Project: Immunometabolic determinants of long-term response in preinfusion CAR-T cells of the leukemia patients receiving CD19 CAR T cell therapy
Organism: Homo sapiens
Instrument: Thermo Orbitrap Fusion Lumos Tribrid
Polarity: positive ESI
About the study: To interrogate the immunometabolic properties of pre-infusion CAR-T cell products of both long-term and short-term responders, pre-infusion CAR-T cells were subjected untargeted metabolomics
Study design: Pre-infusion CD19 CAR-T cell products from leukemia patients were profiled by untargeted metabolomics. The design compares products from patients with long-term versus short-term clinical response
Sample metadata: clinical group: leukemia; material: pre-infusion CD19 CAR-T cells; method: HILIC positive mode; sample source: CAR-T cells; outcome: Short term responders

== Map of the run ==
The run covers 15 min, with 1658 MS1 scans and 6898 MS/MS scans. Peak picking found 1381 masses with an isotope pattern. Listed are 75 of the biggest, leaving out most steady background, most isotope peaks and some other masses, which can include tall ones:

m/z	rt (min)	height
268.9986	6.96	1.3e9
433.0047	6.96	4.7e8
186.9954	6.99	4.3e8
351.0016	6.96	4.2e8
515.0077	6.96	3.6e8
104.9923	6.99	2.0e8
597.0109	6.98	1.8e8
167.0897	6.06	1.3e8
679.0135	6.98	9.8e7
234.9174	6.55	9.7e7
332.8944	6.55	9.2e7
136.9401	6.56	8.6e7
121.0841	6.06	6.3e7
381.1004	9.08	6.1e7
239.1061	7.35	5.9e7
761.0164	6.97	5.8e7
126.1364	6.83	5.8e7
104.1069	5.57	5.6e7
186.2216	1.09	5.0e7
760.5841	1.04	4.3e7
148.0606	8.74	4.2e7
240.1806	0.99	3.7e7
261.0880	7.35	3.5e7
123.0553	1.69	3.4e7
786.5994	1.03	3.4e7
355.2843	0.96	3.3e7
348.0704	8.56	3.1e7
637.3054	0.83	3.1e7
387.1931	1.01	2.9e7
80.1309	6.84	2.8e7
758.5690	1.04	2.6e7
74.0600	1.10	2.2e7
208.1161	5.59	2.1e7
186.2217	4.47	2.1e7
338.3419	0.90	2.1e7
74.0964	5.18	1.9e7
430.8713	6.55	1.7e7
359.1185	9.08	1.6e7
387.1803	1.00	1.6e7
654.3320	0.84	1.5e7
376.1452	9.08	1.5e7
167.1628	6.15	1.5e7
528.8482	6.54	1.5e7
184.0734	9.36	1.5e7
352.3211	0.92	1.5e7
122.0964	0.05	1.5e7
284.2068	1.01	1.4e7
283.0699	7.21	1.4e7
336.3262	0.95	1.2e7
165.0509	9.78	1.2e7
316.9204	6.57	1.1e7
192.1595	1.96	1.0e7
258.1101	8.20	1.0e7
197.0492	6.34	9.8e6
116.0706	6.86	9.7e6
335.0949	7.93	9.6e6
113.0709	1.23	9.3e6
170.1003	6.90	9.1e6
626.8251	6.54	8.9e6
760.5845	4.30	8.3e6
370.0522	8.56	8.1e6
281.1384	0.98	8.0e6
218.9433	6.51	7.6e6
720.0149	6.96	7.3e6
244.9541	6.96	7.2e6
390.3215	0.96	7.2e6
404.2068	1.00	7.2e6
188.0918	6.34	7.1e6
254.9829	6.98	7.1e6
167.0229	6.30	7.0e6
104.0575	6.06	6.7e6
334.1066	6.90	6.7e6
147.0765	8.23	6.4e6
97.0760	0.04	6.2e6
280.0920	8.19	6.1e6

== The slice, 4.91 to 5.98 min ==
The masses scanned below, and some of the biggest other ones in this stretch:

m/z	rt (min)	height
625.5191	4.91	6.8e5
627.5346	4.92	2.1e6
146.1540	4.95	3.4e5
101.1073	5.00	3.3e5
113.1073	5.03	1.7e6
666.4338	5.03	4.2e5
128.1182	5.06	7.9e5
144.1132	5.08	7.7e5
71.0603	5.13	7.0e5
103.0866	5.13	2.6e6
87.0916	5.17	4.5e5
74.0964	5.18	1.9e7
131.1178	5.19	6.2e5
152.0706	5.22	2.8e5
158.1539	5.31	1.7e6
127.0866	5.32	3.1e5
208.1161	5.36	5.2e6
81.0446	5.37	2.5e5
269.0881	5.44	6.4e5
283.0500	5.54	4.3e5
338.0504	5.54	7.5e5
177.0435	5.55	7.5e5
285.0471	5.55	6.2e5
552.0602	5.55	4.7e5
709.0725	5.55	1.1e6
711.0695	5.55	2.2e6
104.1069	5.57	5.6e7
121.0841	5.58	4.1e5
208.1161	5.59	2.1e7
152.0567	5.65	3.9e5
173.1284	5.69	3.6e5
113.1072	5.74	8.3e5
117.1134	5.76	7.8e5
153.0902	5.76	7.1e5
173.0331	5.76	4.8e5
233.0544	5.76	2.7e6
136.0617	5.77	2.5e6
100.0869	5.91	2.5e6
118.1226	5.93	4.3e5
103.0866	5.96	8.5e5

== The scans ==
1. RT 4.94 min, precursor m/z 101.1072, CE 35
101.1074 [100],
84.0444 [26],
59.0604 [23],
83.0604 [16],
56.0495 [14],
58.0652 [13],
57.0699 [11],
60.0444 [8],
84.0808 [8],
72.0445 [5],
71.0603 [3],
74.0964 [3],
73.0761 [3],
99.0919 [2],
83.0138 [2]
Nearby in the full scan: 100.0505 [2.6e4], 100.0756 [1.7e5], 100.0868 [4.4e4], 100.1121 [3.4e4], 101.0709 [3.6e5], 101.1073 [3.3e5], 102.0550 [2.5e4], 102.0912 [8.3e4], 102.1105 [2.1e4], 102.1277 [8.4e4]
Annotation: Likely formula C5H12N2 ([M+H]+, ion C5H13N2+). Estimated probability 0.99. The spectrum may be mixed.
Possible structures for C5H12N2 [M+H]+ (probability):
  N-Methylpiperazine, CN1CCNCC1: 0.11
  1,4-Diazacycloheptane, C1CNCCNC1: 0.08
  2-methylpiperazine, CC1CNCCN1: 0.04
  something else: 0.77
Assigned peaks:
  m/z 56.0495 C3H6N+ loss of C2H7N
  m/z 57.0699 C4H9+ loss of CH4N2
  m/z 58.0652 C3H8N+ loss of C2H5N
  m/z 59.0604 C2H7N2+ loss of C3H6
  m/z 71.0603 C3H7N2+ loss of C2H6
  m/z 73.0761 C3H9N2+ loss of C2H4
  m/z 74.0964 C4H12N+ loss of HCN
  m/z 84.0808 C5H10N+ loss of NH3
  m/z 101.1074 precursor

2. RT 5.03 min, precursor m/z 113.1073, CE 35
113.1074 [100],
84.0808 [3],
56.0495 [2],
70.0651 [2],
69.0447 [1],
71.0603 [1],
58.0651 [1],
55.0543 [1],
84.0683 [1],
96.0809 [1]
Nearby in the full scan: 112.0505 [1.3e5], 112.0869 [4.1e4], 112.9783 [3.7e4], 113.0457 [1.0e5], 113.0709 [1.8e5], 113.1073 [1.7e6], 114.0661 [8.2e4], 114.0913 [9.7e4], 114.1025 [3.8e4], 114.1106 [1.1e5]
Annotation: C6H12N2, [M+H]+: 1,4-Diazabicyclo[2.2.2]octane or an isomer (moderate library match). C1CN2CCN1CC2.
Assigned peaks:
  m/z 56.0495 C3H6N+ loss of C3H7N
  m/z 58.0651 C3H8N+ loss of C3H5N
  m/z 70.0651 C4H8N+ loss of C2H5N
  m/z 84.0808 C5H10N+ loss of CH3N
  m/z 113.1074 precursor

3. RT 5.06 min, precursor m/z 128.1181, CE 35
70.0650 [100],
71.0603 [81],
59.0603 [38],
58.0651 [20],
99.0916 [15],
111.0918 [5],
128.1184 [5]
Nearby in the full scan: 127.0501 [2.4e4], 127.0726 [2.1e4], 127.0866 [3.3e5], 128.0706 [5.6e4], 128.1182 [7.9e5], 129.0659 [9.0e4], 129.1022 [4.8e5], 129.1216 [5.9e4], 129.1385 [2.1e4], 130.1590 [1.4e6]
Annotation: Likely formula C6H13N3 ([M+H]+, ion C6H14N3+). Estimated probability 0.91.
Assigned peaks:
  m/z 58.0651 C3H8N+ loss of C3H6N2
  m/z 59.0603 C2H7N2+ loss of C4H7N
  m/z 70.0650 C4H8N+ loss of C2H6N2
  m/z 71.0603 C3H7N2+ loss of C3H7N
  m/z 99.0916 C5H11N2+ loss of CH3N
  m/z 111.0918 C6H11N2+ loss of NH3
  m/z 128.1184 precursor

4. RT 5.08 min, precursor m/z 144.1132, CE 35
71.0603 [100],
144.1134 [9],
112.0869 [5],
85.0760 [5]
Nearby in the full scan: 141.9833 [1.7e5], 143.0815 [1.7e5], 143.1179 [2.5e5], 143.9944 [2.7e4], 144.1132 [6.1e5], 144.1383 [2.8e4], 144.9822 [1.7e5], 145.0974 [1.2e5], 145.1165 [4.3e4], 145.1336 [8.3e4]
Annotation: The ion is C6H14N3O+. Estimated probability 0.98.
Assigned peaks:
  m/z 71.0603 C3H7N2+ loss of C3H7NO
  m/z 85.0760 C4H9N2+ loss of C2H5NO
  m/z 112.0869 C5H10N3+ loss of CH4O
  m/z 144.1134 precursor

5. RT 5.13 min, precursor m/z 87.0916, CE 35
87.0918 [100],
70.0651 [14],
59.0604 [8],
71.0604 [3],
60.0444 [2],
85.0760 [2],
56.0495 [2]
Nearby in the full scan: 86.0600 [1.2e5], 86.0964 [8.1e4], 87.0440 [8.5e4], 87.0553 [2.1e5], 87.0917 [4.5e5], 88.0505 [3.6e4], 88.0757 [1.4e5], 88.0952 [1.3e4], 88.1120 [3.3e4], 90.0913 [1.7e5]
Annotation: The ion is C4H11N2+. Estimated probability 1.00.
Assigned peaks:
  m/z 56.0495 C3H6N+ loss of CH5N
  m/z 59.0604 C2H7N2+ loss of C2H4
  m/z 70.0651 C4H8N+ loss of NH3
  m/z 71.0604 C3H7N2+ loss of CH4
  m/z 87.0918 precursor

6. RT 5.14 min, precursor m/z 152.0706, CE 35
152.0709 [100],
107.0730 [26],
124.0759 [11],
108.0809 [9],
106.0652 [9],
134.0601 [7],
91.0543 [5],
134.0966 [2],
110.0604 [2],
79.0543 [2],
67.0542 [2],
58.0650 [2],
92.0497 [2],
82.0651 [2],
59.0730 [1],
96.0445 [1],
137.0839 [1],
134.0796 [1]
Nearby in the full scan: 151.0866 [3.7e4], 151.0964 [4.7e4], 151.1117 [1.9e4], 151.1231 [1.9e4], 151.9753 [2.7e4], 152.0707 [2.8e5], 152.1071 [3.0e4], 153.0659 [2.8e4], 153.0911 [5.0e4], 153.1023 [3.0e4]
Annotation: Likely formula C8H9NO2 ([M+H]+, ion C8H10NO2+). Estimated probability 0.96.
Assigned peaks:
  m/z 67.0542 C5H7+ loss of C3H3NO2
  m/z 79.0543 C6H7+ loss of C2H3NO2
  m/z 82.0651 C5H8N+ loss of C3H2O2
  m/z 91.0543 C7H7+ loss of CH3NO2
  m/z 92.0497 C6H6N+ loss of C2H4O2
  m/z 96.0445 C5H6NO+ loss of C3H4O
  m/z 106.0652 C7H8N+ loss of CH2O2
  m/z 107.0730 C7H9N+•
  m/z 108.0809 C7H10N+ loss of CO2
  m/z 110.0604 C6H8NO+ loss of C2H2O
  m/z 124.0759 C7H10NO+ loss of CO
  m/z 134.0601 C8H8NO+ loss of H2O
  m/z 152.0709 precursor

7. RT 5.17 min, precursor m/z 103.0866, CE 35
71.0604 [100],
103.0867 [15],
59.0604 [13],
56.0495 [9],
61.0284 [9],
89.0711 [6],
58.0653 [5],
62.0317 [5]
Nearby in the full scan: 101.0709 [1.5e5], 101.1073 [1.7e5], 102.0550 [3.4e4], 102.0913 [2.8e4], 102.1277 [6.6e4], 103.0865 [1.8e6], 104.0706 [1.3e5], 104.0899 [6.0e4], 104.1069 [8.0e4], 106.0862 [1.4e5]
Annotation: Likely formula C4H10N2O ([M+H]+, ion C4H11N2O+). Estimated probability 0.98.
Possible structures for C4H10N2O [M+H]+ (probability):
  methyl-oxido-propan-2-yliminoazanium, CC(C)N=[N+](C)[O-]: 0.07
  N'-hydroxy-2-methylpropanimidamide, CC(C)C(N)=NO: 0.03
  something else: 0.90
Assigned peaks:
  m/z 56.0495 C3H6N+ loss of CH5NO
  m/z 58.0653 C3H8N+ loss of CH3NO
  m/z 59.0604 C2H7N2+ loss of C2H4O
  m/z 71.0604 C3H7N2+ loss of CH4O
  m/z 89.0711 C3H9N2O+ loss of CH2
  m/z 103.0867 precursor

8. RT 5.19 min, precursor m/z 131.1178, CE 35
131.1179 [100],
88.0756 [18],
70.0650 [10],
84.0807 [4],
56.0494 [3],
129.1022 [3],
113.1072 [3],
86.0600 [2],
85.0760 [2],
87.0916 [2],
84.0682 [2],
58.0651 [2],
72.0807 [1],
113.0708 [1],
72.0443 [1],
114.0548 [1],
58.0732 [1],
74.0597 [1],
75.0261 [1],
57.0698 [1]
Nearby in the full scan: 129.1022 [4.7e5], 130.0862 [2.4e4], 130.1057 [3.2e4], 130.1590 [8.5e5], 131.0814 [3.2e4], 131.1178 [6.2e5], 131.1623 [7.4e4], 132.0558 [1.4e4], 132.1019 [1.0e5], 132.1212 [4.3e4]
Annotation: Formula C6H14N2O, ion [M+H]+. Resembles 1-Piperazineethanol (OCCN1CCNCC1) but not peak for peak; possibly an isomer.
Assigned peaks:
  m/z 56.0494 C3H6N+ loss of C3H9NO
  m/z 58.0651 C3H8N+ loss of C3H7NO
  m/z 70.0650 C4H8N+ loss of C2H7NO
  m/z 84.0807 C5H10N+ loss of CH5NO
  m/z 88.0756 C4H10NO+ loss of C2H5N
  m/z 113.1072 C6H13N2+ loss of H2O
  m/z 131.1179 precursor

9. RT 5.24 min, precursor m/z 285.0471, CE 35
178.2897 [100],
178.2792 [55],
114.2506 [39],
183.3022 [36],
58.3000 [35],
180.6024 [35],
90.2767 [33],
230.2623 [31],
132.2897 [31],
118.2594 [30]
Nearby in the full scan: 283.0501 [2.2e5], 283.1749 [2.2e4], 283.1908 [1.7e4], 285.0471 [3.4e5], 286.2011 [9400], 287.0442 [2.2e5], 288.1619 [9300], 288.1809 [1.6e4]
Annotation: Ion formula probably C10H13N4O2S2+. This scan alone may not settle the call. Some main peaks are unassigned, so the spectrum may be mixed.

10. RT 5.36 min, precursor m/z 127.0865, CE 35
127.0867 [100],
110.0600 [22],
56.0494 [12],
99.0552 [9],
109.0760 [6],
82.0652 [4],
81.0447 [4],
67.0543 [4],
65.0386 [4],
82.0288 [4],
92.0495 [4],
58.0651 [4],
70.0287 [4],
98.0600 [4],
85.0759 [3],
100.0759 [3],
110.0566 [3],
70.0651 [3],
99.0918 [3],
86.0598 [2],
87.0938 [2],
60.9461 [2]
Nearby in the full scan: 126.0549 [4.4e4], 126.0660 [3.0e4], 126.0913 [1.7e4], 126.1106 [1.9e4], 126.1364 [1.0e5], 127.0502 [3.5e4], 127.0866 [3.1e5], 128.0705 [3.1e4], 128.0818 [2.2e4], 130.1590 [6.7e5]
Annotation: Likely formula C6H10N2O ([M+H]+, ion C6H11N2O+). Estimated probability 0.71.
Possible structures for C6H10N2O [M+H]+ (probability):
  3-methyl-1,5,6,7-tetrahydro-1,4-diazepin-2-one, CC1=NCCCNC1=O: 0.06
  2,5-diaminocyclohexa-1,5-dien-1-ol, NC1=CC(O)=C(N)CC1: 0.04
  NC1=CC(N)=C(O)CC1 (in silico): 0.04
  something else: 0.86
Assigned peaks:
  m/z 56.0494 C3H6N+ loss of C3H5NO
  m/z 58.0651 C3H8N+ loss of C3H3NO
  m/z 65.0386 C5H5+ loss of CH6N2O
  m/z 67.0543 C5H7+ loss of CH4N2O
  m/z 70.0287 C3H4NO+ loss of C3H7N
  m/z 70.0651 C4H8N+ loss of C2H3NO
  m/z 81.0447 C4H5N2+ loss of C2H6O
  m/z 82.0288 C4H4NO+ loss of C2H7N
  m/z 82.0652 C5H8N+ loss of CH3NO
  m/z 85.0759 C4H9N2+ loss of C2H2O
  m/z 86.0598 C4H8NO+ loss of C2H3N
  m/z 92.0495 C6H6N+ loss of H2O + NH3
  m/z 98.0600 C5H8NO+ loss of CH3N
  m/z 99.0552 C4H7N2O+ loss of C2H4
  m/z 99.0918 C5H11N2+ loss of CO
  m/z 100.0759 C5H10NO+ loss of HCN
  m/z 109.0760 C6H9N2+ loss of H2O
  m/z 110.0600 C6H8NO+ loss of NH3
  m/z 127.0867 precursor

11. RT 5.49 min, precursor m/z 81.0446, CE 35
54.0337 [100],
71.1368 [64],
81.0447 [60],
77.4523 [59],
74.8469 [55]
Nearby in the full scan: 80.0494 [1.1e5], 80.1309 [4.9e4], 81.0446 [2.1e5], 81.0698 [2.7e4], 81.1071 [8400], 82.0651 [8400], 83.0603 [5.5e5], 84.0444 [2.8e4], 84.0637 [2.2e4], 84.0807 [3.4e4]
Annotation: The ion is C4H5N2+. This scan alone may not settle the call.

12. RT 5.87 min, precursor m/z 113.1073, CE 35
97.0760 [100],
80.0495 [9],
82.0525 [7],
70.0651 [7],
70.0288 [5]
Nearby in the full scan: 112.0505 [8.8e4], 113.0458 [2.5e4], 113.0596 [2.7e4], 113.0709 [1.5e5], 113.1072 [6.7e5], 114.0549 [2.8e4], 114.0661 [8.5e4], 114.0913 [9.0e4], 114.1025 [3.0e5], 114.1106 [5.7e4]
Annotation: The ion is C6H13N2+. Estimated probability 1.00.
Assigned peaks:
  m/z 70.0651 C4H8N+ loss of C2H5N
  m/z 97.0760 C5H9N2+ loss of CH4

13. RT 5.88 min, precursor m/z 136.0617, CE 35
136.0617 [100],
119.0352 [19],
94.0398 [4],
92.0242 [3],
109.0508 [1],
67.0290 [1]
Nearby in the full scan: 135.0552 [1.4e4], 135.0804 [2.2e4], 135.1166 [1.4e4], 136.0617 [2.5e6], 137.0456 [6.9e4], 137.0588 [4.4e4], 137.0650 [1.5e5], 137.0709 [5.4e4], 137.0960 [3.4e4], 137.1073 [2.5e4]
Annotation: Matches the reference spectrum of Adenine. Formula C5H5N5, ion [M+H]+, structure [nH]1cnc2c(N)ncnc12.
Assigned peaks:
  m/z 67.0290 C3H3N2+ loss of C2H3N3
  m/z 92.0242 C4H2N3+ loss of CH4N2
  m/z 94.0398 C4H4N3+ loss of CH2N2
  m/z 109.0508 C4H5N4+ loss of HCN
  m/z 119.0352 C5H3N4+ loss of NH3
  m/z 136.0617 precursor

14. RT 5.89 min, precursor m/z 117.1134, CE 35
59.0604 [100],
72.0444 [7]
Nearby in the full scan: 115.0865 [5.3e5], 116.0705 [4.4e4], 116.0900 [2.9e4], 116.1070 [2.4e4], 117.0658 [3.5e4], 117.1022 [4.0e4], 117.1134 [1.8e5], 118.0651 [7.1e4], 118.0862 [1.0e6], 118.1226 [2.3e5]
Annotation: The ion is C4H13N4+. Estimated probability 0.99.
Assigned peaks:
  m/z 59.0604 C2H7N2+ loss of C2H6N2

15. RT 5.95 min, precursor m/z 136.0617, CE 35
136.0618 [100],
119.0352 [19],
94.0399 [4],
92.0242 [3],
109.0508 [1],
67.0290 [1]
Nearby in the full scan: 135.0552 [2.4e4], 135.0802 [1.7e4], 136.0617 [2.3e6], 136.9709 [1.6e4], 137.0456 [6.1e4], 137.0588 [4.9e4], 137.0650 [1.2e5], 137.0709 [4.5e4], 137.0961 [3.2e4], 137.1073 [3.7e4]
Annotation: C5H5N5, seen as [M+H]+. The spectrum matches Adenine, n1cnc(N)c2nc[nH]c12 (MSI level 2).
Assigned peaks:
  m/z 67.0290 C3H3N2+ loss of C2H3N3
  m/z 92.0242 C4H2N3+ loss of CH4N2
  m/z 94.0399 C4H4N3+ loss of CH2N2
  m/z 109.0508 C4H5N4+ loss of HCN
  m/z 119.0352 C5H3N4+ loss of NH3
  m/z 136.0618 precursor

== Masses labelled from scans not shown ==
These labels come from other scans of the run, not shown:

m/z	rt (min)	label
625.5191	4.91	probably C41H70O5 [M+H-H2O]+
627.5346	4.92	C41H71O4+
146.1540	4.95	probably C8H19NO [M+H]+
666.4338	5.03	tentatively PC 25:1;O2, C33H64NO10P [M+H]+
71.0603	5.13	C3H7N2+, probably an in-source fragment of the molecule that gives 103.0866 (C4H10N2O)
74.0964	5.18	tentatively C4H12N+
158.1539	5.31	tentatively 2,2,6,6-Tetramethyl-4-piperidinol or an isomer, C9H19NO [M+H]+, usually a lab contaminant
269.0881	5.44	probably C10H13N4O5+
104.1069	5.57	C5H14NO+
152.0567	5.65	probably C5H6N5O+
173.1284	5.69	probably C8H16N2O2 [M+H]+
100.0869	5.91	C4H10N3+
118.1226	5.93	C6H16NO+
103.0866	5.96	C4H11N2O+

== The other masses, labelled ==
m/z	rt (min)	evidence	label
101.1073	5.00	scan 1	probably C5H12N2 [M+H]+ (the spectrum may be mixed)
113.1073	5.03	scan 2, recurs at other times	tentatively 1,4-Diazabicyclo[2.2.2]octane or an isomer, C6H12N2 [M+H]+, usually a lab contaminant (perhaps background, or a peak's tail)
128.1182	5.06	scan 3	probably C6H13N3 [M+H]+
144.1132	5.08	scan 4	C6H14N3O+
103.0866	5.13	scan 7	probably C4H10N2O [M+H]+
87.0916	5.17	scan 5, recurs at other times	C4H11N2+ (perhaps background, or a peak's tail)
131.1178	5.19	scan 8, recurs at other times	tentatively 1-Piperazineethanol or an isomer, C6H14N2O [M+H]+, usually a lab contaminant (perhaps background, or a peak's tail)
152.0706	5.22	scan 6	probably C8H9NO2 [M+H]+
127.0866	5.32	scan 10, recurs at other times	probably C6H10N2O [M+H]+ (perhaps background, or a peak's tail)
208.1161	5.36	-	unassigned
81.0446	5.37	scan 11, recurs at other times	probably C4H5N2+ (perhaps background, or a peak's tail)
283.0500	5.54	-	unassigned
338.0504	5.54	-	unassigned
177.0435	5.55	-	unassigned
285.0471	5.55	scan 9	tentatively C10H13N4O2S2+ (the spectrum may be mixed)
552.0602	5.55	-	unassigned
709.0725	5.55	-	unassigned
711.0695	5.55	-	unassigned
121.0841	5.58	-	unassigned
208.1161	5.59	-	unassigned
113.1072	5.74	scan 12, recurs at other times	C6H13N2+ (perhaps background, or a peak's tail)
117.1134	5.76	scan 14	C4H13N4+
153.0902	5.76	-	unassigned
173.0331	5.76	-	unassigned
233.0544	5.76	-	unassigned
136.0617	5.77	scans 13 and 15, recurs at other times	putatively Adenine, C5H5N5 [M+H]+ (perhaps background, or a peak's tail)

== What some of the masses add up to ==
- At 5.13 min, 2 masses probably come from one molecule, C4H10N2O: 103.0866 [M+H]+ and 71.0603 fragment.